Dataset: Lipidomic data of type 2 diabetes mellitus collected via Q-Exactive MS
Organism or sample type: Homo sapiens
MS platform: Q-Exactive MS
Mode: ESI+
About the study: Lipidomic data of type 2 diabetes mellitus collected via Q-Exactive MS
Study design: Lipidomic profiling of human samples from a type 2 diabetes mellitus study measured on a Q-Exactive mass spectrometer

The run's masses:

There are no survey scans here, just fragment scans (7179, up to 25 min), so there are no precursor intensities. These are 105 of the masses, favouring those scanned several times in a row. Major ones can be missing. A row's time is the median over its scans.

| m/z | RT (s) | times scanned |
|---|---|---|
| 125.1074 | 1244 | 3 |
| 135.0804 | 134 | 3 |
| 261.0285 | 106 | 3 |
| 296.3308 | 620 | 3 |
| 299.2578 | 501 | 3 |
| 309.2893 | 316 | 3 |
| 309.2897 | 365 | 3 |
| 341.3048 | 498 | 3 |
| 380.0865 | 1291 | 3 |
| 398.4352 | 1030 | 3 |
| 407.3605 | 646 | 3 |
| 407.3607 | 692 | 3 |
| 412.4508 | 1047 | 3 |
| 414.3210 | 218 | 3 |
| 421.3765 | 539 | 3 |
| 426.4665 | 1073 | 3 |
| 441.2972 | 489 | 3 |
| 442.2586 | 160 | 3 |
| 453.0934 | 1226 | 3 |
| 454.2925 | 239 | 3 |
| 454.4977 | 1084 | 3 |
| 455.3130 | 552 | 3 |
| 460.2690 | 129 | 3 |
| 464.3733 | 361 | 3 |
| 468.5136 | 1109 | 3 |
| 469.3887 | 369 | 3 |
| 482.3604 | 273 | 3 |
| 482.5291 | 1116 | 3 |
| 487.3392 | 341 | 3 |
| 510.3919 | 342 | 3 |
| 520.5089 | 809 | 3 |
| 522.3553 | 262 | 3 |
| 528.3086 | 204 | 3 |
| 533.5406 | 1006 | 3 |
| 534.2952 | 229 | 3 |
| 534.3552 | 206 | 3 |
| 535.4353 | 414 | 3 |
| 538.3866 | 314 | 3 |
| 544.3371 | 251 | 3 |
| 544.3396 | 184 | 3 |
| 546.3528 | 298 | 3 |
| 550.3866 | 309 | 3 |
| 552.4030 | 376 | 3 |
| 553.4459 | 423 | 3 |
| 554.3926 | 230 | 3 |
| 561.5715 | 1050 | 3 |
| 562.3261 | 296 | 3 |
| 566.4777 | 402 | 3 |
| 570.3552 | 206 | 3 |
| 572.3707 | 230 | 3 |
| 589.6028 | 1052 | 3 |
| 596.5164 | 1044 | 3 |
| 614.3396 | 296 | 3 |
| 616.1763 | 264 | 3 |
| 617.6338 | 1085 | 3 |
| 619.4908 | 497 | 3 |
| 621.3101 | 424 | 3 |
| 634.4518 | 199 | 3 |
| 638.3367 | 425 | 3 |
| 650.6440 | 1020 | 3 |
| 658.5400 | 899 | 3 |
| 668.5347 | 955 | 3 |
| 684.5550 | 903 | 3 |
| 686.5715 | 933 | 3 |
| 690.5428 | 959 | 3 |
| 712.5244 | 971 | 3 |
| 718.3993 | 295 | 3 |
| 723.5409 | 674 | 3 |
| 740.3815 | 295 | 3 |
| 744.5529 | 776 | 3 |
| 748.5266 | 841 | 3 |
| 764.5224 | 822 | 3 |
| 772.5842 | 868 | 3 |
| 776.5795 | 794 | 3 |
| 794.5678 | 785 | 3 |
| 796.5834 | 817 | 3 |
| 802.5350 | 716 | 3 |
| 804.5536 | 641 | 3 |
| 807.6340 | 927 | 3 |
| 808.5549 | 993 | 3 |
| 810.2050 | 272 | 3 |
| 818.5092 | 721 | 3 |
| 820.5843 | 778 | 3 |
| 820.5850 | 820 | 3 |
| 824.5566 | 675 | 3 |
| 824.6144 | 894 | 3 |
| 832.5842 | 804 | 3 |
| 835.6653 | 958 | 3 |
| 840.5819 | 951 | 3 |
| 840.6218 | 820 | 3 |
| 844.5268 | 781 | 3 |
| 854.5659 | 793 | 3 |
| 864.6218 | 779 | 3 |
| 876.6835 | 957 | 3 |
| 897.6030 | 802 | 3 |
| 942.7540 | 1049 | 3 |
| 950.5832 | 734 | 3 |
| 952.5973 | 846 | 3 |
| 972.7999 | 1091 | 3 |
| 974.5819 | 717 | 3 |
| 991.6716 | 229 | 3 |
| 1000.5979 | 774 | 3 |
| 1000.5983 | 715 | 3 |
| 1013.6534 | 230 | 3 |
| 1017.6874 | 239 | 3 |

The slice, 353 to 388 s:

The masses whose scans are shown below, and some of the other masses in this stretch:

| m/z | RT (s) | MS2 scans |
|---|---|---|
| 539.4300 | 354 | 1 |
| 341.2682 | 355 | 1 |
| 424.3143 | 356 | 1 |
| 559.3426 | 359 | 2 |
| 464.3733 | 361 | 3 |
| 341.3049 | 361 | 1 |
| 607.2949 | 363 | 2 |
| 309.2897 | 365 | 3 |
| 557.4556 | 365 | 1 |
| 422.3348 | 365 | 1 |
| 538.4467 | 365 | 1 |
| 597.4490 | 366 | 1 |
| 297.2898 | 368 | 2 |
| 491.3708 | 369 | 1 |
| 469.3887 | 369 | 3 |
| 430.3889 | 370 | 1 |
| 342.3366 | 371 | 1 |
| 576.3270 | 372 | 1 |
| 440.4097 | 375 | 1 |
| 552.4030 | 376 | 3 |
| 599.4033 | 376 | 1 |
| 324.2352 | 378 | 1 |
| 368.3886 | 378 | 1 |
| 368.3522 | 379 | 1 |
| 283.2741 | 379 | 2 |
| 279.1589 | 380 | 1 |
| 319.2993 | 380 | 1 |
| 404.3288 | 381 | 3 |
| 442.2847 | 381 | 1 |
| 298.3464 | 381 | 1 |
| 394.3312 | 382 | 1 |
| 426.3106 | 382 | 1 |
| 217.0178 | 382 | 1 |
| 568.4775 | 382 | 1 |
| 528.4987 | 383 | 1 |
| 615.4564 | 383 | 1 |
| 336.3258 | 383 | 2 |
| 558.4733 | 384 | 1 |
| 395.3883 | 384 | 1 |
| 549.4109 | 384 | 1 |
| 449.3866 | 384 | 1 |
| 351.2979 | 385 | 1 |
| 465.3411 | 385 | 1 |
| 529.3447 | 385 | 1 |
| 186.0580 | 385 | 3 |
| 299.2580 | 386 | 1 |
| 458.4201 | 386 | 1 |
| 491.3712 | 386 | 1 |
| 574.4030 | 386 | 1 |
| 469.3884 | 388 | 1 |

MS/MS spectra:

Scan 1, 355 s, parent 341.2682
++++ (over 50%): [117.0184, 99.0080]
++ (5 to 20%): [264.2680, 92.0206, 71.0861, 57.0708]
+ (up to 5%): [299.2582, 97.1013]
Likely Bis(2-ethylhexyl), CCCCC(CC)COC(=O)C=CC(=O)OCC(CC)CCCC (C20H36O4, [M+H]+). Estimated probability 0.77.
Ranked candidates for C20H36O4 [M+H]+: Bis(2-ethylhexyl), CCCCC(CC)COC(=O)C=CC(=O)OCC(CC)CCCC (77%); something else (23%)
Assigned peaks: m/z 299.2582 C18H35O3+ (C2H2O lost); m/z 117.0184 C4H5O4+; m/z 99.0080 C4H3O3+; m/z 97.1013 C7H13+; m/z 71.0861 C5H11+; m/z 57.0708 C4H9+ (*CCCC)

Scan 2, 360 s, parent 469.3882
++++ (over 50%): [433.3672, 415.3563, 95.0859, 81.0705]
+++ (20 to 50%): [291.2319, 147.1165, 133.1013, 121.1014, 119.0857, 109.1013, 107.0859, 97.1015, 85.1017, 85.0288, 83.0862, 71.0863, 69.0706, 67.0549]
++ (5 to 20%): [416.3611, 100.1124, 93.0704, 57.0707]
Tentative composition C28H53O5+. A better scan would help confirm this. Estimated probability 0.71.
Assigned peaks: m/z 147.1165 C11H15+; m/z 133.1013 C10H13+; m/z 121.1014 C9H13+; m/z 119.0857 C9H11+; m/z 109.1013 C8H13+; m/z 107.0859 C8H11+; m/z 97.1015 C7H13+; m/z 95.0859 C7H11+; m/z 93.0704 C7H9+; m/z 85.1017 C6H13+; m/z 85.0288 C4H5O2+; m/z 83.0862 C6H11+; m/z 81.0705 C6H9+; m/z 71.0863 C5H11+; m/z 69.0706 C5H9+; m/z 67.0549 C5H7+; m/z 57.0707 C4H9+

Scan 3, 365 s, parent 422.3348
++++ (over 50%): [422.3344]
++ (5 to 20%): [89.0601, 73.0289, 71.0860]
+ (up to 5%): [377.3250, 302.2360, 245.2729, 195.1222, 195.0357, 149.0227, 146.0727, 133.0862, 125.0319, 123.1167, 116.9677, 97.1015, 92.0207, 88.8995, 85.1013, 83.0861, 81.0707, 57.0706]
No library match. No confident formula. Low-mass fragments fit 133.0862 C6H13O3+, 123.1167 C9H15+, 97.1015 C7H13+, 89.0601 C4H9O2+, 85.1013 C6H13+, 83.0861 C6H11+, 73.0289 C3H5O2+, 71.0860 C5H11+. Possible markers: 133.0862 (polyethylene glycol unit), 89.0601 (polyethylene glycol unit).

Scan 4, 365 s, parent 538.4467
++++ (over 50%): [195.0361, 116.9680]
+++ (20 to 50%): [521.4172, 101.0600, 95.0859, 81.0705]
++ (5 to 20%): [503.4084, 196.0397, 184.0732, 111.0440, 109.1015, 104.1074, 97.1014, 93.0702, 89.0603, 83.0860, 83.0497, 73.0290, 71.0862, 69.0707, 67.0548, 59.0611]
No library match. No confident formula. Low-mass fragments fit 111.0440 C6H7O2+, 109.1015 C8H13+, 104.1074 C5H14NO+, 101.0600 C5H9O2+, 97.1014 C7H13+, 95.0859 C7H11+, 93.0702 C7H9+, 89.0603 C4H9O2+, 83.0860 C6H11+, 83.0497 C5H7O+, 81.0705 C6H9+, 73.0290 C3H5O2+, 71.0862 C5H11+, 67.0548 C5H7+.

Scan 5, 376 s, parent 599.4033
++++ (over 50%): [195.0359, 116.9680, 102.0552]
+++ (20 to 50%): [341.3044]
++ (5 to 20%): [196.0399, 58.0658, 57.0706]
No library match. No confident formula. Low-mass fragments fit 102.0552 C4H8NO2+, 58.0658 C3H8N+.

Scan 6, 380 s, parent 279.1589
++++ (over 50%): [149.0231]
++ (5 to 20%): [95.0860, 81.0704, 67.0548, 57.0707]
Tentatively Dibutyl phthalate, CCCCOC(=O)c1ccccc1C(=O)OCCCC or a related isomer (C16H22O4, [M+H]+). Estimated probability 0.66.
Assigned peaks: m/z 149.0231 C8H5O3+ (C8H18O lost); m/z 95.0860 C7H11+ (C9H12O4 lost); m/z 81.0704 C6H9+ (C10H14O4 lost); m/z 67.0548 C5H7+; m/z 57.0707 C4H9+

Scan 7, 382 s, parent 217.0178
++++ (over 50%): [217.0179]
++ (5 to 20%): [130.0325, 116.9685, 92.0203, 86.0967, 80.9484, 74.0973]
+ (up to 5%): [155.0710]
Likely inorganic or metal-containing ion. A better scan would help confirm this. Estimated probability 0.78.

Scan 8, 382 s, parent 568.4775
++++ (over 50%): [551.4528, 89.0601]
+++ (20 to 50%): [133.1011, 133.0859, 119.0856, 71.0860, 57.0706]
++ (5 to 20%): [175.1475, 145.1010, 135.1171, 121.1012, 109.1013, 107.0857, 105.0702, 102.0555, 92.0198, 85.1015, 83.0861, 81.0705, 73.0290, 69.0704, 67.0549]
Ion C30H66NO8+, likely [M+NH4]+ of C30H62O8; structure open. A better scan would help confirm this. Estimated probability 0.72.
Ranked candidates for C30H62O8 [M+NH4]+: CCCCCCCCCCCCCCCCOCCOCCOCCOCCOCCOCCOCCO (39%); something else (61%)
Assigned peaks: m/z 551.4528 C30H63O8+ (NH3 lost); m/z 145.1010 C11H13+; m/z 135.1171 C10H15+; m/z 133.1011 C10H13+; m/z 121.1012 C9H13+; m/z 119.0856 C9H11+; m/z 109.1013 C8H13+; m/z 107.0857 C8H11+; m/z 105.0702 C8H9+; m/z 85.1015 C6H13+; m/z 83.0861 C6H11+; m/z 81.0705 C6H9+; m/z 73.0290 C3H5O2+; m/z 71.0860 C5H11+; m/z 69.0704 C5H9+; m/z 67.0549 C5H7+; m/z 57.0706 C4H9+

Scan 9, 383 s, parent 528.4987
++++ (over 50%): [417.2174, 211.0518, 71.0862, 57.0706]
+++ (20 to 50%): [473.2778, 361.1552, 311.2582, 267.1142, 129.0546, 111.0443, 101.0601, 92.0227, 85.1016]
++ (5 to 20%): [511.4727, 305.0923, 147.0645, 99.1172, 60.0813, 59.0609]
Ion C32H66NO4+, likely [M+NH4]+ of C32H62O4; structure open. Some main peaks are unassigned, so the spectrum may be mixed.

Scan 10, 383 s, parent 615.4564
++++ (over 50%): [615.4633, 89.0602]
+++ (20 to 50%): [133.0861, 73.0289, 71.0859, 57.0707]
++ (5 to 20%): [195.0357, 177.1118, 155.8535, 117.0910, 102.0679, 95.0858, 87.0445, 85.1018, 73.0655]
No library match. Ranked ion formulas (unconfirmed): C33H63N2O8+, score 0.16. Low-mass fragments fit 133.0861 C6H13O3+, 117.0910 C6H13O2+, 95.0858 C7H11+, 89.0602 C4H9O2+, 87.0445 C4H7O2+, 85.1018 C6H13+, 73.0655 C4H9O+, 73.0289 C3H5O2+, 71.0859 C5H11+. Possible markers: 133.0861 (polyethylene glycol unit), 89.0602 (polyethylene glycol unit).

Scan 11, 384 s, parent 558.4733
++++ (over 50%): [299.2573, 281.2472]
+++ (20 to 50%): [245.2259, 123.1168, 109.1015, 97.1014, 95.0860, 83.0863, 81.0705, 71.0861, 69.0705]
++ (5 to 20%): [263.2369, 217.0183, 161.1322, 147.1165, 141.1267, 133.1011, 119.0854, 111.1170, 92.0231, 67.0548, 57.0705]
Tentative composition C32H64NO6+. Estimated probability 0.50.
Assigned peaks: m/z 263.2369 C18H31O+; m/z 161.1322 C12H17+; m/z 147.1165 C11H15+; m/z 133.1011 C10H13+; m/z 123.1168 C9H15+; m/z 119.0854 C9H11+; m/z 111.1170 C8H15+; m/z 109.1015 C8H13+; m/z 97.1014 C7H13+; m/z 95.0860 C7H11+; m/z 83.0863 C6H11+; m/z 81.0705 C6H9+; m/z 71.0861 C5H11+; m/z 69.0705 C5H9+; m/z 67.0548 C5H7+; m/z 57.0705 C4H9+

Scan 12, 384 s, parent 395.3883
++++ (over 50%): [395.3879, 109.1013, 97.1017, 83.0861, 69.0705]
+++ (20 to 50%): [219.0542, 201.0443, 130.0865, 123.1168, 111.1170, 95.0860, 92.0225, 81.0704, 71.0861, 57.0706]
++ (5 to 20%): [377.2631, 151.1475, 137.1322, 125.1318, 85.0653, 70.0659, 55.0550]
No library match. No confident formula. Low-mass fragments fit 130.0865 C6H12NO2+, 123.1168 C9H15+, 111.1170 C8H15+, 109.1013 C8H13+, 97.1017 C7H13+, 95.0860 C7H11+, 85.0653 C5H9O+, 83.0861 C6H11+, 81.0704 C6H9+, 71.0861 C5H11+, 70.0659 C4H8N+, 69.0705 C5H9+. Possible markers: 70.0659 (proline immonium).

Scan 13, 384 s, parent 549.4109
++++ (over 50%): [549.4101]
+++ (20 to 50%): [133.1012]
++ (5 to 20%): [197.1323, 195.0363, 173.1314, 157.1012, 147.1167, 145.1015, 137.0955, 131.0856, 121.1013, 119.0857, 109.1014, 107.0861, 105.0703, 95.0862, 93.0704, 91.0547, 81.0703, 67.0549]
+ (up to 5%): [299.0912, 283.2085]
Tentative composition C40H53O+. Estimated probability 0.66.
Assigned peaks: m/z 549.4101 C40H53O+ precursor; m/z 197.1323 C15H17+; m/z 157.1012 C12H13+; m/z 147.1167 C11H15+; m/z 145.1015 C11H13+; m/z 137.0955 C9H13O+; m/z 133.1012 C10H13+; m/z 131.0856 C10H11+; m/z 121.1013 C9H13+; m/z 119.0857 C9H11+; m/z 109.1014 C8H13+; m/z 107.0861 C8H11+; m/z 105.0703 C8H9+; m/z 95.0862 C7H11+; m/z 93.0704 C7H9+; m/z 91.0547 C7H7+; m/z 81.0703 C6H9+; m/z 67.0549 C5H7+

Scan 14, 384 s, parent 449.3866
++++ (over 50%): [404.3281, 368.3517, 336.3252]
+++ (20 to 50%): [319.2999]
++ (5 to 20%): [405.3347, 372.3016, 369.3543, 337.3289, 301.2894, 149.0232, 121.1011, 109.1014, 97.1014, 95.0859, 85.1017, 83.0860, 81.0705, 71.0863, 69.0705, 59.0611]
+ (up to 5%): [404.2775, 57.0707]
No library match. No confident formula. Low-mass fragments fit 121.1011 C9H13+, 109.1014 C8H13+, 97.1014 C7H13+, 95.0859 C7H11+, 85.1017 C6H13+, 83.0860 C6H11+, 81.0705 C6H9+, 71.0863 C5H11+, 69.0705 C5H9+, 59.0611 C2H7N2+.

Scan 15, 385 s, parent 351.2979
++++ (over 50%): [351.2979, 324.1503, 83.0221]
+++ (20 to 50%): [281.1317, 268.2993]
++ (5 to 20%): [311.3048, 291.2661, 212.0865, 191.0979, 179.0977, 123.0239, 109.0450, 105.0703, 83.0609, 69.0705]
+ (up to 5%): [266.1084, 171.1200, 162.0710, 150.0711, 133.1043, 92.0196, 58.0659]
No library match. No confident formula. Low-mass fragments fit 105.0703 C8H9+, 83.0609 C4H7N2+, 69.0705 C5H9+.

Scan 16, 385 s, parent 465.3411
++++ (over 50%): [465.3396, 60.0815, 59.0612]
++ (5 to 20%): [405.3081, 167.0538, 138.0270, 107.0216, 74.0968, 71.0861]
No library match. No confident formula. Low-mass fragments fit 74.0968 C4H12N+, 71.0861 C5H11+.

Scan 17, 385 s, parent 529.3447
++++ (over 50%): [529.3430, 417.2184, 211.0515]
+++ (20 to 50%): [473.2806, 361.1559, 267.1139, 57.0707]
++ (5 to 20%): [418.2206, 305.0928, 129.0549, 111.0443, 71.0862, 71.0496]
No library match. No confident formula. Low-mass fragments fit 129.0549 C6H9O3+, 111.0443 C6H7O2+, 71.0862 C5H11+, 71.0496 C4H7O+.

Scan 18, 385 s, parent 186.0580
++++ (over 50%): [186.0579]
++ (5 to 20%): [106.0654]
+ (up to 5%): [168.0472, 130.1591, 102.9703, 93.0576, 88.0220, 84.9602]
Tentative composition C8H12NO2S+. Estimated probability 0.62.
Assigned peaks: m/z 186.0579 C8H12NO2S+ precursor; m/z 168.0472 C8H10NOS+ (H2O lost); m/z 106.0654 C7H8N+ (CH4O2S lost); m/z 93.0576 C6H7N+•; m/z 88.0220 C3H6NS+ (C5H6O2 lost)

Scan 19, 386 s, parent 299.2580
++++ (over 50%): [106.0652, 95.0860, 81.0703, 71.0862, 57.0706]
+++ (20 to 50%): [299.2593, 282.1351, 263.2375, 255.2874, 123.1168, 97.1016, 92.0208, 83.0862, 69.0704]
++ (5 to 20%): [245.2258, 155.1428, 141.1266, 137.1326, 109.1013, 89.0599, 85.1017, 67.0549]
Ion formula C18H35O3+; adduct and structure open. Estimated probability 1.00.
Ranked candidates: FA 18:1+1O, CCCCCCCCC1OC1CCCCCCCC(=O)O as [M+H]+ (25%); 9,10-Dihydroxystearic acid, CCCCCCCCC(O)C(O)CCCCCCCC(=O)O as [M+H-H2O]+ (5%); something else (70%)
Assigned peaks: m/z 299.2593 C18H35O3+ precursor; m/z 263.2375 C18H31O+ (2 H2O lost); m/z 155.1428 C10H19O+ (C8H16O2 lost); m/z 137.1326 C10H17+ (C8H18O3 lost); m/z 123.1168 C9H15+ (C9H20O3 lost); m/z 109.1013 C8H13+ (C10H22O3 lost); m/z 97.1016 C7H13+; m/z 95.0860 C7H11+; m/z 85.1017 C6H13+; m/z 83.0862 C6H11+; m/z 81.0703 C6H9+; m/z 71.0862 C5H11+; m/z 69.0704 C5H9+; m/z 67.0549 C5H7+; m/z 57.0706 C4H9+

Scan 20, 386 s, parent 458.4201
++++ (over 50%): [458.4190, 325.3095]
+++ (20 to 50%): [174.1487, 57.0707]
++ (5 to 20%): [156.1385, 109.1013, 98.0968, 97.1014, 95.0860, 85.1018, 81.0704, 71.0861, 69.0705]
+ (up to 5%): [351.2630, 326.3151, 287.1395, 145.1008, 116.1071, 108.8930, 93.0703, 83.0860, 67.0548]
Ion formula C27H56NO4+; adduct and structure open. Estimated probability 0.98.
Assigned peaks: m/z 458.4190 C27H56NO4+ precursor; m/z 174.1487 C9H20NO2+; m/z 156.1385 C9H18NO+; m/z 145.1008 C11H13+; m/z 116.1071 C6H14NO+; m/z 109.1013 C8H13+; m/z 98.0968 C6H12N+; m/z 97.1014 C7H13+; m/z 95.0860 C7H11+; m/z 93.0703 C7H9+; m/z 85.1018 C6H13+; m/z 83.0860 C6H11+; m/z 81.0704 C6H9+; m/z 71.0861 C5H11+; m/z 69.0705 C5H9+; m/z 67.0548 C5H7+; m/z 57.0707 C4H9+

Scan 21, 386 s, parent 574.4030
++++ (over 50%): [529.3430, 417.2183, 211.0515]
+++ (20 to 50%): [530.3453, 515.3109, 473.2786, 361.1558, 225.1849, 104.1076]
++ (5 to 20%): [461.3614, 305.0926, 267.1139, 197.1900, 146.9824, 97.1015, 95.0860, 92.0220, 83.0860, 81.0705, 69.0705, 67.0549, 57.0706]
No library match. No confident formula. Low-mass fragments fit 104.1076 C5H14NO+, 97.1015 C7H13+, 95.0860 C7H11+, 83.0860 C6H11+, 81.0705 C6H9+, 69.0705 C5H9+, 67.0549 C5H7+. Possible markers: 104.1076 (choline).

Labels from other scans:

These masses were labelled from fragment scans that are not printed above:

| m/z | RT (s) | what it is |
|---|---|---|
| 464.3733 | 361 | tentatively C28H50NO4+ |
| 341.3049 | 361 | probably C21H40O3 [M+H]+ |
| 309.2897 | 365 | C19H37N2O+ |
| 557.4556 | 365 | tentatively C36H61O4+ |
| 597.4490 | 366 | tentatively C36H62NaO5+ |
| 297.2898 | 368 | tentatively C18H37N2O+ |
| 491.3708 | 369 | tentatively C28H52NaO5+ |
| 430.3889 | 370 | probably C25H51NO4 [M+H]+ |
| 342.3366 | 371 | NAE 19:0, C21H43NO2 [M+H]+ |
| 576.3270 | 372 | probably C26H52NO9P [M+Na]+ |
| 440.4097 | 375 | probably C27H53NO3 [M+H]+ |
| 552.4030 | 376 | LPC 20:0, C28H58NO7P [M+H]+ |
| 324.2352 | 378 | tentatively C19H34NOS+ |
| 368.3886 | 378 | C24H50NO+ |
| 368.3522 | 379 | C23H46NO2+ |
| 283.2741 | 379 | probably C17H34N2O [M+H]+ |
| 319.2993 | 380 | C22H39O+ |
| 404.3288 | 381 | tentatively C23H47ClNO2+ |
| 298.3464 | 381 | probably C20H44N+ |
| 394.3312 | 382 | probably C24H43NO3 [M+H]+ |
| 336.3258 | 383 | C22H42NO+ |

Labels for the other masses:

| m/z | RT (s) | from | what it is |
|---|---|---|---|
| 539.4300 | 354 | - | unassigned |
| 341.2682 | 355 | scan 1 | likely Bis(2-ethylhexyl), C20H36O4 [M+H]+, usually a lab contaminant |
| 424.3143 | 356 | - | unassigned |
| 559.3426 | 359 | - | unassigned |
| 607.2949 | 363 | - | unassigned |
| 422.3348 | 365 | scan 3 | unassigned |
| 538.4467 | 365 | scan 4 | unassigned |
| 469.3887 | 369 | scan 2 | tentatively C28H53O5+ |
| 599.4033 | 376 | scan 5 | unassigned |
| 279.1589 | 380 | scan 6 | tentatively Dibutyl phthalate or an isomer, C16H22O4 [M+H]+, usually a lab contaminant |
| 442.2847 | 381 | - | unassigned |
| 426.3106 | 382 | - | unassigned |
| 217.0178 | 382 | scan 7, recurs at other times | probably an inorganic or metal-containing ion (perhaps background, or a peak's tail) |
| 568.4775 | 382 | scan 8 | probably C30H62O8 [M+NH4]+ |
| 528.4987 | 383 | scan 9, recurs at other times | probably C32H62O4 [M+NH4]+ (the spectrum may be mixed) (perhaps background, or a peak's tail) |
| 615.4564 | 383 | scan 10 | unassigned |
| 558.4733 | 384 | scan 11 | tentatively C32H64NO6+ |
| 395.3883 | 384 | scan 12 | unassigned |
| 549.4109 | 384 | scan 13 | tentatively C40H53O+ |
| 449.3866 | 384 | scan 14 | unassigned |
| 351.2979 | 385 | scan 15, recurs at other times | unassigned (perhaps background, or a peak's tail) |
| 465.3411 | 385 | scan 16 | unassigned |
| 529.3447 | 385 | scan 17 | unassigned |
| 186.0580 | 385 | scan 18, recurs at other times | tentatively C8H12NO2S+ (perhaps background, or a peak's tail) |
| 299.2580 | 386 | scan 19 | C18H35O3+ |
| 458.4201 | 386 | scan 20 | C27H56NO4+ |
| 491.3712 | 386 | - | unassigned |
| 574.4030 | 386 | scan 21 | unassigned |
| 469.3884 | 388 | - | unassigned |